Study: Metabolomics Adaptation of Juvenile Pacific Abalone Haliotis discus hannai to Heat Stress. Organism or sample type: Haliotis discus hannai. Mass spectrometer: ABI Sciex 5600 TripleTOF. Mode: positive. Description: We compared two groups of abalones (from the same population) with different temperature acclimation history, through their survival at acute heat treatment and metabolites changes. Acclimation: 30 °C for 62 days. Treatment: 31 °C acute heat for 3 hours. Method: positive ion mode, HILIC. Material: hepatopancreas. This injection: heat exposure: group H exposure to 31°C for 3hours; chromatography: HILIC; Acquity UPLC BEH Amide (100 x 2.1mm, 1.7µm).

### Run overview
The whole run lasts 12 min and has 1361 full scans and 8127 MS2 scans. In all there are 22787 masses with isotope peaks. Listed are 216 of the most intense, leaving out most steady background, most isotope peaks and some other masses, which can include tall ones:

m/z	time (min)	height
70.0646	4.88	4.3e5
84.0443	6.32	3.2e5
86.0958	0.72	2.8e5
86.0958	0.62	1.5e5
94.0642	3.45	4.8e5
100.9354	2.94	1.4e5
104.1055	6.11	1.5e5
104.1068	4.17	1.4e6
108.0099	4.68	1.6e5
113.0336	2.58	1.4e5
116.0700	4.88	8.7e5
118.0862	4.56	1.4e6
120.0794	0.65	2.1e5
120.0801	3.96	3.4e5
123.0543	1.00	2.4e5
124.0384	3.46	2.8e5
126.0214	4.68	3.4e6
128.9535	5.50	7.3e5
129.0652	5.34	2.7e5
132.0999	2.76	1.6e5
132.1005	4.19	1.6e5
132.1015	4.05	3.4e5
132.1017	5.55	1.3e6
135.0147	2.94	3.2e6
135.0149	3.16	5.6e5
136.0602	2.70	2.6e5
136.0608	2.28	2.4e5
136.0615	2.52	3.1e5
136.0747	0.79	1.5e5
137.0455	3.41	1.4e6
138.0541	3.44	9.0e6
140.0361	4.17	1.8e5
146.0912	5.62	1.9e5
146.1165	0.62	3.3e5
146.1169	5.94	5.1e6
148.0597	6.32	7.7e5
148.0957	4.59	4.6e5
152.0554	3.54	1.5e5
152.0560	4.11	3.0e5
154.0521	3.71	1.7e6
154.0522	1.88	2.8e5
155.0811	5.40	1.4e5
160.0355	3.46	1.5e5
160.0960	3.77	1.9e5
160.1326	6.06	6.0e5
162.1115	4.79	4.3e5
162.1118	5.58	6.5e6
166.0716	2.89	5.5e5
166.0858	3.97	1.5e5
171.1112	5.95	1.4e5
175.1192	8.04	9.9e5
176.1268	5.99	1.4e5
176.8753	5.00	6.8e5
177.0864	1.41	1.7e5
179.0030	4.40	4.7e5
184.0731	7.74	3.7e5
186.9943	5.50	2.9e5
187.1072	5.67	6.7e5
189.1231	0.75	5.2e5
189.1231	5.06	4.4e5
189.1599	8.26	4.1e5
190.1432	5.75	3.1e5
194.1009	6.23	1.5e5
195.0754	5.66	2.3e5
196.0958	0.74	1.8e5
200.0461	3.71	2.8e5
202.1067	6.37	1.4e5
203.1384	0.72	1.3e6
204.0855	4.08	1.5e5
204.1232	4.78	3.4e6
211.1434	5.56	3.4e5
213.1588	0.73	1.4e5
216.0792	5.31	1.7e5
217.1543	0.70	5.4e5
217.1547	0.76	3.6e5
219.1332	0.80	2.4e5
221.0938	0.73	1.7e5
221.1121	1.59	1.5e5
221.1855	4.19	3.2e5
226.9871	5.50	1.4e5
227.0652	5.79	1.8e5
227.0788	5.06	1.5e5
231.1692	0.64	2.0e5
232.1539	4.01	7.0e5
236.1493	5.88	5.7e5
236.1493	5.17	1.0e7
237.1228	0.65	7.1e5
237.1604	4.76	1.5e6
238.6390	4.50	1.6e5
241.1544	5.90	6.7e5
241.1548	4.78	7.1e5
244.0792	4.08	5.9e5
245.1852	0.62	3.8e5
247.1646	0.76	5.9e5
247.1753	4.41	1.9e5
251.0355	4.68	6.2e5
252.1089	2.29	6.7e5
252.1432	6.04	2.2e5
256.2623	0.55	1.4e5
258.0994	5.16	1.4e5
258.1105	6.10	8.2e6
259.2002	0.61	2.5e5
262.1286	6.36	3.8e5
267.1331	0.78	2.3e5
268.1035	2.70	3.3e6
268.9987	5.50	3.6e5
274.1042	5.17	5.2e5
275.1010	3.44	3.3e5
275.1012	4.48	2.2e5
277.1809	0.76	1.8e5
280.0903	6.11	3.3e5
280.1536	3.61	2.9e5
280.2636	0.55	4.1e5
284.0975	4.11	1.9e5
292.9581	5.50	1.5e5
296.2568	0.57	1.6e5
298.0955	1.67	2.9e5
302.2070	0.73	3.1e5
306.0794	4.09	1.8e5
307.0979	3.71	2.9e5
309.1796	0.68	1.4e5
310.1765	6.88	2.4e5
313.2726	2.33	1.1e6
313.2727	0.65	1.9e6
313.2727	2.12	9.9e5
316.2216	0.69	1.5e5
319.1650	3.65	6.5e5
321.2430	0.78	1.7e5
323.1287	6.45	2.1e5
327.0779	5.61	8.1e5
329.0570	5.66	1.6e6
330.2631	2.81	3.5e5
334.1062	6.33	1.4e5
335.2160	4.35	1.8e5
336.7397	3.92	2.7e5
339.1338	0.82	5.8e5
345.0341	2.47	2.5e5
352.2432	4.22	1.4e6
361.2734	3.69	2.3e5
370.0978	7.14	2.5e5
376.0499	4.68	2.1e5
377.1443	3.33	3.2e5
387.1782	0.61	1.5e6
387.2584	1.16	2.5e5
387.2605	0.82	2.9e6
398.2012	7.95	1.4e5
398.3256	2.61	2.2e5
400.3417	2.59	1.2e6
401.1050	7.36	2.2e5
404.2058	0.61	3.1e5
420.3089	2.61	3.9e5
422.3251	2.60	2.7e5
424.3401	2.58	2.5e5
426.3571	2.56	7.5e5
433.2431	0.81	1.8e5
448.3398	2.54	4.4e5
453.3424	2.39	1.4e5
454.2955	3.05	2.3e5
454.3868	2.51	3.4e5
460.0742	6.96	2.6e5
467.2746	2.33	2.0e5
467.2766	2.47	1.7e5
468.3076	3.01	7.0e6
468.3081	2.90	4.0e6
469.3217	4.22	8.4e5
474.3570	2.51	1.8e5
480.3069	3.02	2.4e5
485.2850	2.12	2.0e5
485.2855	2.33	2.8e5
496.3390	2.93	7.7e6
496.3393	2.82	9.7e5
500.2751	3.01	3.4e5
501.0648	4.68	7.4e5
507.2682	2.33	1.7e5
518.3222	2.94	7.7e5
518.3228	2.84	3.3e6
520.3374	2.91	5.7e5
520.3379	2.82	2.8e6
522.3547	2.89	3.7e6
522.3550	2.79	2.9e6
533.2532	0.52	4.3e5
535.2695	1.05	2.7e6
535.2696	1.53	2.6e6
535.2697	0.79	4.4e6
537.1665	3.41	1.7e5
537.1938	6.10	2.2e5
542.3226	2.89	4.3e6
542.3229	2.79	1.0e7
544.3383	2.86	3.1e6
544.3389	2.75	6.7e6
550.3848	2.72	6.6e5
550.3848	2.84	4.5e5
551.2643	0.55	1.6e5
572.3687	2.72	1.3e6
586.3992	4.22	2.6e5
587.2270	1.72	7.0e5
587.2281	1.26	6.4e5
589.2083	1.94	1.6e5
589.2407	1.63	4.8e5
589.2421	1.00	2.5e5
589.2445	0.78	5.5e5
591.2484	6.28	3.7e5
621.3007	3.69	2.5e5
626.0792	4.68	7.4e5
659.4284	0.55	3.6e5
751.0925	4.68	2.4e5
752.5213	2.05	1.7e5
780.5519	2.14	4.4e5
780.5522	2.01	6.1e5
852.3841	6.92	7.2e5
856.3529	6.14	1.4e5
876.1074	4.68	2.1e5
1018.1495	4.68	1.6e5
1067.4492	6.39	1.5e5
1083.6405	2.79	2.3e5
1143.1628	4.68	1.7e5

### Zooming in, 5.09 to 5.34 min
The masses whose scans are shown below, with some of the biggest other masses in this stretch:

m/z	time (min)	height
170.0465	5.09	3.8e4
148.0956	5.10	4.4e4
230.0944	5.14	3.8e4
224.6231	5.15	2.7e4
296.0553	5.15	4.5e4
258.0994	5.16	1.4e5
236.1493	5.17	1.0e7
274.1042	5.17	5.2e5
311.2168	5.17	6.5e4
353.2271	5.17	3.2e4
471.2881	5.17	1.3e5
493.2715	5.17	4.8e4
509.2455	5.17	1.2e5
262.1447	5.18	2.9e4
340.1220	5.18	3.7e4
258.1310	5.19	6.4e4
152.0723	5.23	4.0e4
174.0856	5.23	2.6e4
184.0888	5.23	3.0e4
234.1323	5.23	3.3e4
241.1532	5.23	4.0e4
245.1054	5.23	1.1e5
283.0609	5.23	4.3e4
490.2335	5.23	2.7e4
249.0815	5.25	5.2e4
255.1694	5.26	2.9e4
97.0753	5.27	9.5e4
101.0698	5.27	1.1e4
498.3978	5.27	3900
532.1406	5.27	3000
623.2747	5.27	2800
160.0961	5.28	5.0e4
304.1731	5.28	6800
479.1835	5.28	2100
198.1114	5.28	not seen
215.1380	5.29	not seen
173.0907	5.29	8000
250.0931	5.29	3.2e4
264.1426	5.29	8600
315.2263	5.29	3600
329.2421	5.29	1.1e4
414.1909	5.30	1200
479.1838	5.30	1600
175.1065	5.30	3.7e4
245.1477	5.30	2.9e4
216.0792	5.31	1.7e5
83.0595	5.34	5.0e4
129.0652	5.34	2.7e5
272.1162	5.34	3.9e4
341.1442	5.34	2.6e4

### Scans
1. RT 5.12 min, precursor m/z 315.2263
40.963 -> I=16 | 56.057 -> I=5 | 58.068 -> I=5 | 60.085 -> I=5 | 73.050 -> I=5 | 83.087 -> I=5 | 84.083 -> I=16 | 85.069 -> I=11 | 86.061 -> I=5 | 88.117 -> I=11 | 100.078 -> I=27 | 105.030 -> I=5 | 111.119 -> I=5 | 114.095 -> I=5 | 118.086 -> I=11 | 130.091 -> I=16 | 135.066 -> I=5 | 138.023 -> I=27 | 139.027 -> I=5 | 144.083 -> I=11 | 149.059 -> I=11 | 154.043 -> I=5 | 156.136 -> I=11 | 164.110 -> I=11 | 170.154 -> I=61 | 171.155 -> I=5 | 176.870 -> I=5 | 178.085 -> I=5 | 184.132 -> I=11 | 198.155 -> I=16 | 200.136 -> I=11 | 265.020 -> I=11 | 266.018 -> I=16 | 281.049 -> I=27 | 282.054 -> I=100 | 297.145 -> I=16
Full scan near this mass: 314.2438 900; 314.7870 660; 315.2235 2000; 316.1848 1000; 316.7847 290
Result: Small ions: 118.086 C5H12NO2+, 111.119 C8H15+, 86.061 C4H8NO+, 84.083 C5H10N+, 83.087 C6H11+. Possible markers: 84.083 (lysine or pipecolate immonium).

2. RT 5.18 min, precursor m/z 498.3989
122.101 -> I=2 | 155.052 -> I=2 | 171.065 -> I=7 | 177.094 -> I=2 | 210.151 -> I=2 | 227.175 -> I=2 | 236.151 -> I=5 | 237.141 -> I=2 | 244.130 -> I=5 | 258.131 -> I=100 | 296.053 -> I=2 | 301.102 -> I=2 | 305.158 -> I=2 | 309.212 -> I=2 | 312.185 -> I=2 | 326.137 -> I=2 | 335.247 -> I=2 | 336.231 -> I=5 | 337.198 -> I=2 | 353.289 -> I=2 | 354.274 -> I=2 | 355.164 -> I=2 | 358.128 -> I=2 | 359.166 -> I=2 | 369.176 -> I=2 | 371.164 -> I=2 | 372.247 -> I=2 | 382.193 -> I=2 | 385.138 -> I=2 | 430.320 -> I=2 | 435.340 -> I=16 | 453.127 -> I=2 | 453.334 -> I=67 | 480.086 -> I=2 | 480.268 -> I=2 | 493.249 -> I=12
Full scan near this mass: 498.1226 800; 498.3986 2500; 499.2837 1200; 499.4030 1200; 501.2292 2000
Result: No annotation.

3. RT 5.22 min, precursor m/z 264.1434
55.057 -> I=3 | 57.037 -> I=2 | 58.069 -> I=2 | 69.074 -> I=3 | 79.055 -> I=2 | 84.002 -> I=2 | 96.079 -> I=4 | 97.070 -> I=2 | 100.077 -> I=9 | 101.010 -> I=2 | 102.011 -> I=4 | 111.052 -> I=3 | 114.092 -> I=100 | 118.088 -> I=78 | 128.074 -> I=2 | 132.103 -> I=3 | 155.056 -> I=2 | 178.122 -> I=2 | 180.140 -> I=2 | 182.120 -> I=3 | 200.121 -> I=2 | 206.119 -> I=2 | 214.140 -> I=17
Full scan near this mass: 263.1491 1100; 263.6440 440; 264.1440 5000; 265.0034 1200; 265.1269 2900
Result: Neutral losses: C6H10O4 to 118.088. Small ions: 118.088 C5H12NO2+. Formula candidates: C11H22NO6+ 0.50.

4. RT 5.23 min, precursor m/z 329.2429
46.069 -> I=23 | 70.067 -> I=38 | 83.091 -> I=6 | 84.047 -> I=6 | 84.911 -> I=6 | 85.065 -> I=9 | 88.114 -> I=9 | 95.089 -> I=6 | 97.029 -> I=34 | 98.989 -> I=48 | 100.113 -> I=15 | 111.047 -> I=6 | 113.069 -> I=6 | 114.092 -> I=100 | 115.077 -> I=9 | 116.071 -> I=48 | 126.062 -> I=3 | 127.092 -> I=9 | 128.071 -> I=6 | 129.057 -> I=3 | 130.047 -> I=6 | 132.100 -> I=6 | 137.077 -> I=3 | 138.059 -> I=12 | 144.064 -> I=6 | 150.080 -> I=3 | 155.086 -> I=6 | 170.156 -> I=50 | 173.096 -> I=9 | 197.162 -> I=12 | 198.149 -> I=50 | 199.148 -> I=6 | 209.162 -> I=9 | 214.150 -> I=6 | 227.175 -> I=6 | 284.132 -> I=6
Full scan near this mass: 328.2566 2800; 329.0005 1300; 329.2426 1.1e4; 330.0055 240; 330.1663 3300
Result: Best ion formula, uncertain: C17H33N2O4+. This spectrum alone may not be enough to confirm it.
Peak formulas, by exact mass:
  m/z 70.067 C4H8N+
  m/z 85.065 C5H9O+
  m/z 97.029 C5H5O2+
  m/z 100.113 C6H14N+
  m/z 114.092 C6H12NO+
  m/z 115.077 C6H11O2+
  m/z 116.071 C5H10NO2+
  m/z 128.071 C6H10NO2+
  m/z 155.086 C12H11+
  m/z 170.156 C10H20NO+
  m/z 173.096 C12H13O+
  m/z 198.149 C11H20NO2+
  m/z 199.148 C10H19N2O2+

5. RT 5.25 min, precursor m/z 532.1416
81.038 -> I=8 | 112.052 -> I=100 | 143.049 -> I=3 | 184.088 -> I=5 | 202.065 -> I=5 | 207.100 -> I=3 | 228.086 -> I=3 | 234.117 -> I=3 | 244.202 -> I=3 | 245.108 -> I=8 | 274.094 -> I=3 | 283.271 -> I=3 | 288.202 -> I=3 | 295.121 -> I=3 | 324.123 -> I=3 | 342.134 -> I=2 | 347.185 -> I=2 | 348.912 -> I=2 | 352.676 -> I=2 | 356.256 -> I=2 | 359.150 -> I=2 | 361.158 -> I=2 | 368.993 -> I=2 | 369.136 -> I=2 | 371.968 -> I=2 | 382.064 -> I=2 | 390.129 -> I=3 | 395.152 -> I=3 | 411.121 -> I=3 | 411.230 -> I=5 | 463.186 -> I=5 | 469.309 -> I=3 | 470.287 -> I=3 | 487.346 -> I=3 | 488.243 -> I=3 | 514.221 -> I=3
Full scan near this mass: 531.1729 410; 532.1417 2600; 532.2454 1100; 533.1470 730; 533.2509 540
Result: Best ion formula, uncertain: C19H27N5O11P+.
Chance of each structure for C19H26N5O11P [M+H]+:
  Cc1cn(C2CC(OP(=O)(O)OCC3OC(n4ccc(N)nc4=O)CC3O)C(CO)O2)c(=O)[nH]c1=O, p=0.38
  Cc1cn(C2CC(O)C(COP(=O)(O)OC3CC(n4ccc(N)nc4=O)OC3CO)O2)c(=O)[nH]c1=O, p=0.08
  Cc1cn(C2CC(OP(=O)(O)OC3CC(n4ccc(N)nc4=O)OC3CO)C(CO)O2)c(=O)[nH]c1=O, p=0.04
  none of these, p=0.50

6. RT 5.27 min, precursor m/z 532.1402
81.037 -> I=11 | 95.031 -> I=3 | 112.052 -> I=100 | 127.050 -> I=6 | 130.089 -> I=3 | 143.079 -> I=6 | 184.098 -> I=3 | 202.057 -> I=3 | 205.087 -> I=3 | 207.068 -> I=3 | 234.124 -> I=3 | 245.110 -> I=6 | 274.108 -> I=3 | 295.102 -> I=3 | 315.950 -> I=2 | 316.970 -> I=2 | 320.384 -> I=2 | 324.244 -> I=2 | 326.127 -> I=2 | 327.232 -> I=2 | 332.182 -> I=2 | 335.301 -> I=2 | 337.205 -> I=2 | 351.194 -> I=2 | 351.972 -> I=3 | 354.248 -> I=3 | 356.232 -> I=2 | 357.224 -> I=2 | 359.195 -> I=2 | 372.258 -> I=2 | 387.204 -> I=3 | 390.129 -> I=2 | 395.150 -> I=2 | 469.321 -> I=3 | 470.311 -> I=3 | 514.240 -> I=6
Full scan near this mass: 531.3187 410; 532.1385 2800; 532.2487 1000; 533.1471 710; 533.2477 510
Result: Best ion formula, uncertain: C19H27N5O11P+.
Chance of each structure for C19H26N5O11P [M+H]+:
  Cc1cn(C2CC(OP(=O)(O)OCC3OC(n4ccc(N)nc4=O)CC3O)C(CO)O2)c(=O)[nH]c1=O, p=0.38
  Cc1cn(C2CC(O)C(COP(=O)(O)OC3CC(n4ccc(N)nc4=O)OC3CO)O2)c(=O)[nH]c1=O, p=0.09
  Cc1cn(C2CC(OP(=O)(O)OC3CC(n4ccc(N)nc4=O)OC3CO)C(CO)O2)c(=O)[nH]c1=O, p=0.04
  none of these, p=0.49
Peak formulas, by exact mass:
  m/z 127.050 C5H7N2O2+

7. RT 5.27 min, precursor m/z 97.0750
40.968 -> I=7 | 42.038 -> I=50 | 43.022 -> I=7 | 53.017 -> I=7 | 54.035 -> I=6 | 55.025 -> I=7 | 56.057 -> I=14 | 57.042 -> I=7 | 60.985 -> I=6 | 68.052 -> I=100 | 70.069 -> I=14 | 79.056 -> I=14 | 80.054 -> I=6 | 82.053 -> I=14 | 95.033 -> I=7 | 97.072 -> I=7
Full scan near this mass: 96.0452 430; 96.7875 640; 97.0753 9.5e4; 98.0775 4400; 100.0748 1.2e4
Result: Not annotated.

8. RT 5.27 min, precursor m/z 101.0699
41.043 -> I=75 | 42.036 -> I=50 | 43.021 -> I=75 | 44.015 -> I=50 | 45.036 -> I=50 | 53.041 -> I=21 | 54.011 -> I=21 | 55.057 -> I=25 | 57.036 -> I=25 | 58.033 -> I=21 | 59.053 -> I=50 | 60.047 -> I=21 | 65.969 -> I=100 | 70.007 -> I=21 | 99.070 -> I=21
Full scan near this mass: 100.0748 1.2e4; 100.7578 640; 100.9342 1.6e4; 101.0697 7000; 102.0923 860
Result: Best ion formula, uncertain: C4H9N2O+. This ion alone may not settle the call. Some main peaks are unassigned, so the spectrum may be mixed. The spectrum may be mixed.

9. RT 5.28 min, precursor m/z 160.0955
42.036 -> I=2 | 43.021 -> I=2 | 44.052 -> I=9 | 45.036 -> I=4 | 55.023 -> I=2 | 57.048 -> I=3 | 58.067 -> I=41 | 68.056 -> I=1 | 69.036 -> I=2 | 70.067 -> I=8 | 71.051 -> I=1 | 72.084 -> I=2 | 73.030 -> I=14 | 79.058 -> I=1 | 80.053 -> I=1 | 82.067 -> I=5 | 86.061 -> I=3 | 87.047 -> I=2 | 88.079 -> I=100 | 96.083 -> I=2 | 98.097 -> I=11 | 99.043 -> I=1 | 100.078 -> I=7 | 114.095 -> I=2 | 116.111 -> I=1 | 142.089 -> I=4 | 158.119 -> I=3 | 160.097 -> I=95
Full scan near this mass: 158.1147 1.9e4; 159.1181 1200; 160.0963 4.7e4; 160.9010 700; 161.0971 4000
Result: Ion C7H14NO3+, likely [M+H]+ of C7H13NO3; structure open.

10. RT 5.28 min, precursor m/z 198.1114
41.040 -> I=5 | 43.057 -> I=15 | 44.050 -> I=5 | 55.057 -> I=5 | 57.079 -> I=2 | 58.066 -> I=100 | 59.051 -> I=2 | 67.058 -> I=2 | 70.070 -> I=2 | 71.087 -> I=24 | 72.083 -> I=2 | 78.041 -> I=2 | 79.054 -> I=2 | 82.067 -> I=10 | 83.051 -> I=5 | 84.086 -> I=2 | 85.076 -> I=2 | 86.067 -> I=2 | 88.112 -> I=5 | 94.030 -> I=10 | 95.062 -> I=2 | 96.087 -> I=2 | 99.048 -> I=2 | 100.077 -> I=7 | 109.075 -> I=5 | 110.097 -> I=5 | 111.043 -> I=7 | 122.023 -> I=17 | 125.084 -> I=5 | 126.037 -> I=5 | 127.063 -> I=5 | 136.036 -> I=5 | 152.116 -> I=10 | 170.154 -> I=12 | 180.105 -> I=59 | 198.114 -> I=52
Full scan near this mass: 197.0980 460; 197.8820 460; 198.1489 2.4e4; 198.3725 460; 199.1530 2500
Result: Ion C10H16NO3+, likely [M+H]+ of C10H15NO3; structure open.
Peak formulas, by exact mass:
  m/z 41.040 C3H5+
  m/z 44.050 C2H6N+
  m/z 58.066 C3H8N+
  m/z 71.087 C5H11+
  m/z 82.067 C5H8N+
  m/z 94.030 C5H4NO+
  m/z 100.077 C5H10NO+ (loss of C5H6O2)
  m/z 110.097 C7H12N+ (loss of C3H4O3)
  m/z 180.105 C10H14NO2+ (loss of H2O)
  m/z 198.114 C10H16NO3+ precursor

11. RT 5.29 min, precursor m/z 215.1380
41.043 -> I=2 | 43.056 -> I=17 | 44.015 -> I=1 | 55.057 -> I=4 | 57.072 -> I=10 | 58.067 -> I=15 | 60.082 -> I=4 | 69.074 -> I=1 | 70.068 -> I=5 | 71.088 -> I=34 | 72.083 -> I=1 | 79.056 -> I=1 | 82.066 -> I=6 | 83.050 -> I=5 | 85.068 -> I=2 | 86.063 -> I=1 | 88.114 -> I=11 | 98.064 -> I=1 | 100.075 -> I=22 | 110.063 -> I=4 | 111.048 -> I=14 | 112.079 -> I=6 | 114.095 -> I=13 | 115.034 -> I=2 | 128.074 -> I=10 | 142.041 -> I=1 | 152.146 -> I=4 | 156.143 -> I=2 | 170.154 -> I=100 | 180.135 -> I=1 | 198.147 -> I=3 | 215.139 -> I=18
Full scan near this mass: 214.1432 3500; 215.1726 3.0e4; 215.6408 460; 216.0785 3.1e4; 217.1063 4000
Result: Best ion formula, uncertain: C10H19N2O3+. This ion alone may not settle the call. Some main peaks are unassigned, so the spectrum may be mixed.

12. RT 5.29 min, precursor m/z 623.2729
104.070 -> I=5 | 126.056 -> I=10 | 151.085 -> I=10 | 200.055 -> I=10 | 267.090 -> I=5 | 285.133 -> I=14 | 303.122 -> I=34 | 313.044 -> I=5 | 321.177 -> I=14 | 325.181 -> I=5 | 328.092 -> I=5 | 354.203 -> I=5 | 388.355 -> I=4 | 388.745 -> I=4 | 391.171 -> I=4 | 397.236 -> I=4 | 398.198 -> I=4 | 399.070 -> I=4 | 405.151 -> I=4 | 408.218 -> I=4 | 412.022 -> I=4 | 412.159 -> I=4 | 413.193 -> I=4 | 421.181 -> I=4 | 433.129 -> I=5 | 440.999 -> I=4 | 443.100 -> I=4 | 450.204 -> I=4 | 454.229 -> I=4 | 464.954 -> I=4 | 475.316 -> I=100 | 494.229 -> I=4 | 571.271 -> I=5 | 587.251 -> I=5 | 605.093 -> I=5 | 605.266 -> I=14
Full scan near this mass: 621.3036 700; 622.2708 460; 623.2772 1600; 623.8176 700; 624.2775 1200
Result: Neutral losses: H2O to 605.266. Formula candidates: C34H40FN2O8+ 0.79; C37H39N2O7+ 0.15. If right, neutral C34H39FN2O8, [M+H]+. Under C34H40FN2O8+: fragment formulas: 605.266 C34H38FN2O7+, 321.177 C21H22FN2+, 104.070 C4H10NO2+.

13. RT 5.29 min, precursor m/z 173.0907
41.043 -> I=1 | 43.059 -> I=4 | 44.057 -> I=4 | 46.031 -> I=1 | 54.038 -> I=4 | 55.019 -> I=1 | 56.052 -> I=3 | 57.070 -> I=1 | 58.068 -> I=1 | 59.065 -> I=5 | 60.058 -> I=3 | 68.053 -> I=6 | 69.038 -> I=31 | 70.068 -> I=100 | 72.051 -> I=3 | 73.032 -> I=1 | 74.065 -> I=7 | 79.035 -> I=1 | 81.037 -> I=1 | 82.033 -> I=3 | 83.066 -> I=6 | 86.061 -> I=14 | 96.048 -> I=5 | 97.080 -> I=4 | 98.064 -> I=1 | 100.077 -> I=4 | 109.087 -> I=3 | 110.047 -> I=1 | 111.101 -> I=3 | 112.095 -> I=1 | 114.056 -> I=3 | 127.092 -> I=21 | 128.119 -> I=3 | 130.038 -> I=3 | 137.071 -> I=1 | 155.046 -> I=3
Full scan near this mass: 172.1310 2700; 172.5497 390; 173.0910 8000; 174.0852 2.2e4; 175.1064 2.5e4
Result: Ion C7H13N2O3+, likely [M+H]+ of C7H12N2O3; structure open. Some main peaks are unassigned, so the spectrum may be mixed.

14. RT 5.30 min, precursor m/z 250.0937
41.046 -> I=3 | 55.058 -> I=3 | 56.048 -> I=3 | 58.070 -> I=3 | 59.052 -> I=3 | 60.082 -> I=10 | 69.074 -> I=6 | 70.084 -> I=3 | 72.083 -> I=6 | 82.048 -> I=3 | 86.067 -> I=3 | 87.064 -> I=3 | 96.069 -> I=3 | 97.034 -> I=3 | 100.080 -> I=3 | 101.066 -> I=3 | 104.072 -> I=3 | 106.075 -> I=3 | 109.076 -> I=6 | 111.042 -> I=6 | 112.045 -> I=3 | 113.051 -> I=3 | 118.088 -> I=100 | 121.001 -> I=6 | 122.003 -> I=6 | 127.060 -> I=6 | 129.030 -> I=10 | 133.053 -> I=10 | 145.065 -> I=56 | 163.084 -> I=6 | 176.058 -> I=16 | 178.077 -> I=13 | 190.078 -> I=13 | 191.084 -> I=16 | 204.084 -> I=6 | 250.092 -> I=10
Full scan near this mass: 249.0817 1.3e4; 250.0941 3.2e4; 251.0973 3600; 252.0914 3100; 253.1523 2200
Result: Small ions: 118.088 C5H12NO2+, 72.083 C4H10N+, 60.082 C3H10N+.

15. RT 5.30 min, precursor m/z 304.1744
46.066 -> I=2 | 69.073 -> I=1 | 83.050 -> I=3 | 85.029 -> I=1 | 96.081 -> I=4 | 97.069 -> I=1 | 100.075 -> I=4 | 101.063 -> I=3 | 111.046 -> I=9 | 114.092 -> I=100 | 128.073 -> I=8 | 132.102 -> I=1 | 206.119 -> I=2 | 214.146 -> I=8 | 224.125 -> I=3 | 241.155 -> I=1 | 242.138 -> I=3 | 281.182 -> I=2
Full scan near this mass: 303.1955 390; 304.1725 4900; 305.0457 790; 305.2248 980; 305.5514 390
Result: Best ion formula, uncertain: C14H26NO6+. This spectrum alone may not be enough to confirm it.
Peak formulas, by exact mass:
  m/z 96.081 C6H10N+
  m/z 100.075 C5H10NO+
  m/z 111.046 C6H7O2+
  m/z 114.092 C6H12NO+
  m/z 128.073 C6H10NO2+
  m/z 214.146 C11H20NO3+ (loss of C3H6O3)

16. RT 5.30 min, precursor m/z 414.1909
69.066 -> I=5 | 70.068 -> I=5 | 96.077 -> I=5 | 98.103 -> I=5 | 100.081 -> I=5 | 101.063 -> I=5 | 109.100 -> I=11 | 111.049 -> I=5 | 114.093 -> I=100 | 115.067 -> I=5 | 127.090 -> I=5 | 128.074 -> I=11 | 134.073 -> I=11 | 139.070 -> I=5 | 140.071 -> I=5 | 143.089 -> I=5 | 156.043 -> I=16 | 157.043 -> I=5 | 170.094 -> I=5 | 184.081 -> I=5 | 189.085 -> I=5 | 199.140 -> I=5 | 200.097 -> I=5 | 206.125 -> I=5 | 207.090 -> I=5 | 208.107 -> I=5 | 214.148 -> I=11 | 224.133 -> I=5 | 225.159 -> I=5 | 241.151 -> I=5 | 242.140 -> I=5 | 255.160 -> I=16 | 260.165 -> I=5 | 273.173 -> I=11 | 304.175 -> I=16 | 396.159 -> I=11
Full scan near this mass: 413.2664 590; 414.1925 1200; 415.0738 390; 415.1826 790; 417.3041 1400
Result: Neutral losses: C2H8NO4P to 273.173. Small ions: 114.093 C6H12NO+.

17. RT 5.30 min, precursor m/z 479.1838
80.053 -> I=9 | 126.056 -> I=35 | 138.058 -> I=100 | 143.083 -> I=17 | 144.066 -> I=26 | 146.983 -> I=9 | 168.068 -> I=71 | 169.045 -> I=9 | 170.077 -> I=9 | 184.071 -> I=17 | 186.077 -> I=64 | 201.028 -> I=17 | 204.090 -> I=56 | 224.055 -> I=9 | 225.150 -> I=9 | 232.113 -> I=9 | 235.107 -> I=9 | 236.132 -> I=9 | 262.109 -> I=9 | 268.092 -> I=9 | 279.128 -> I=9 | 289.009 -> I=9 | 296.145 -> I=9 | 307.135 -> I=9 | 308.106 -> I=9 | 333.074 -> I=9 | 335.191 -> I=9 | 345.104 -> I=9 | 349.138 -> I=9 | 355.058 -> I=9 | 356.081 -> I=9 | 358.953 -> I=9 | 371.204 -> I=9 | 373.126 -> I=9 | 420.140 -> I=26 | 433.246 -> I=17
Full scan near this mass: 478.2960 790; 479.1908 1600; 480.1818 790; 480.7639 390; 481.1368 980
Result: The ion is C19H31N2O12+.
Peak formulas, by exact mass:
  m/z 126.056 C6H8NO2+
  m/z 143.083 C6H11N2O2+
  m/z 144.066 C6H10NO3+
  m/z 168.068 C8H10NO3+
  m/z 169.045 C3H9N2O6+
  m/z 186.077 C8H12NO4+
  m/z 204.090 C8H14NO5+
  m/z 225.150 C13H21O3+
  m/z 232.113 C17H14N+
  m/z 236.132 C13H18NO3+
  m/z 262.109 C14H16NO4+
  m/z 345.104 C11H21O12+
  m/z 349.138 C11H25O12+
  m/z 373.126 C15H21N2O9+

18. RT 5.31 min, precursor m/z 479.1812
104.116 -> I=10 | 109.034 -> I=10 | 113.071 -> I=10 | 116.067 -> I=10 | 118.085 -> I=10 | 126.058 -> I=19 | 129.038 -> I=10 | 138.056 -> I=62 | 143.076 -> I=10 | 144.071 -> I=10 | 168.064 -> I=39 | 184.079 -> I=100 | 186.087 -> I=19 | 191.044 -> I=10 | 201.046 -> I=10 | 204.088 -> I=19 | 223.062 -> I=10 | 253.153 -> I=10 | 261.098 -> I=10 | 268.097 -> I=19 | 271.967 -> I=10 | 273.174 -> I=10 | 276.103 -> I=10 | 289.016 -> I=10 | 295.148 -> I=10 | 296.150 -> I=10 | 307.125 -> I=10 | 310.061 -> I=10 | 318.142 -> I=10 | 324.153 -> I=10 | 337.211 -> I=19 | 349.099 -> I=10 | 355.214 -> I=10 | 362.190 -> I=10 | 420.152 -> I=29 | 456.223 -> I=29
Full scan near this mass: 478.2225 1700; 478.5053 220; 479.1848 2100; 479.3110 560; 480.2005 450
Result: Best ion formula, uncertain: C19H31N2O12+. A better scan would help confirm this.

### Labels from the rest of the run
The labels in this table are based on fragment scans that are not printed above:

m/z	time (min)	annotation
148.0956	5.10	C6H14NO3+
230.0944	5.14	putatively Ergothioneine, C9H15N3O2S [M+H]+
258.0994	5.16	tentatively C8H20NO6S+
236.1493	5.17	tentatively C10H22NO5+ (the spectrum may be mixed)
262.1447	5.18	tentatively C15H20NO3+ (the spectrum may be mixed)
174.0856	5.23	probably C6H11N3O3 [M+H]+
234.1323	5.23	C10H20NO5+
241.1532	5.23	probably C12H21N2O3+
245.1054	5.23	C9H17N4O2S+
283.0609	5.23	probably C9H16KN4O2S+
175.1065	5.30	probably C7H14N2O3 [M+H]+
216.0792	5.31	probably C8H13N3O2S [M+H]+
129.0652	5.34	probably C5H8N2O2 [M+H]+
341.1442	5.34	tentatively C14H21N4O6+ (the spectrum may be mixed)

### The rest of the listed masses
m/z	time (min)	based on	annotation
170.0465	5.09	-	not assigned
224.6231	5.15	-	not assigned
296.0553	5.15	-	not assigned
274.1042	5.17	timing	probably [M+K]+ of the molecule that gives 236.1493 (tentatively C10H21NO5)
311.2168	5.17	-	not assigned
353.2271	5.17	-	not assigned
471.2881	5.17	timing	probably [2M+H]+ of the molecule that gives 236.1493 (tentatively C10H21NO5)
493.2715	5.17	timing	probably [2M+Na]+ of the molecule that gives 236.1493 (tentatively C10H21NO5)
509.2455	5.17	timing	probably [2M+K]+ of the molecule that gives 236.1493 (tentatively C10H21NO5)
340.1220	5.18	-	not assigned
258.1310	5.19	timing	probably [M+Na]+ of the molecule that gives 236.1493 (tentatively C10H21NO5)
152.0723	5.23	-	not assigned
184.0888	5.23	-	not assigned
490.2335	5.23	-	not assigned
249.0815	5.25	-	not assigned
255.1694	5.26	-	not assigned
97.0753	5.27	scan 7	not assigned
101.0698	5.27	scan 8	tentatively C4H9N2O+ (the spectrum may be mixed)
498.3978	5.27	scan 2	not assigned
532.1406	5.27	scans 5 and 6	tentatively C19H27N5O11P+
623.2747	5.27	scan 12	not assigned
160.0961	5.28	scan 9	probably C7H13NO3 [M+H]+
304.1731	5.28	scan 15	tentatively C14H26NO6+
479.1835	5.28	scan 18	tentatively C19H31N2O12+
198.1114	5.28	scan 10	probably C10H15NO3 [M+H]+ (not in the survey scan, so doubtful)
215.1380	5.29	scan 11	tentatively C10H19N2O3+ (the spectrum may be mixed) (not in the survey scan, so doubtful)
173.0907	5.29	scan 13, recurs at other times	probably C7H12N2O3 [M+H]+ (the spectrum may be mixed) (perhaps background, or a peak's tail)
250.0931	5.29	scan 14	not assigned
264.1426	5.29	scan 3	not assigned
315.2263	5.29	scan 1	not assigned
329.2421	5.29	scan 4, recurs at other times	tentatively C17H33N2O4+ (perhaps background, or a peak's tail)
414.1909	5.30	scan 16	not assigned
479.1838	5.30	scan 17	C19H31N2O12+
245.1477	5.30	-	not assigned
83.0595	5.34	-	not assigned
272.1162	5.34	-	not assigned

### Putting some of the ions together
- At 5.17 min, 6 masses probably come from one molecule, C10H21NO5: 236.1493 [M+H]+, 258.1310 [M+Na]+, 274.1042 [M+K]+, 471.2881 [2M+H]+, 493.2715 [2M+Na]+ and 509.2455 [2M+K]+.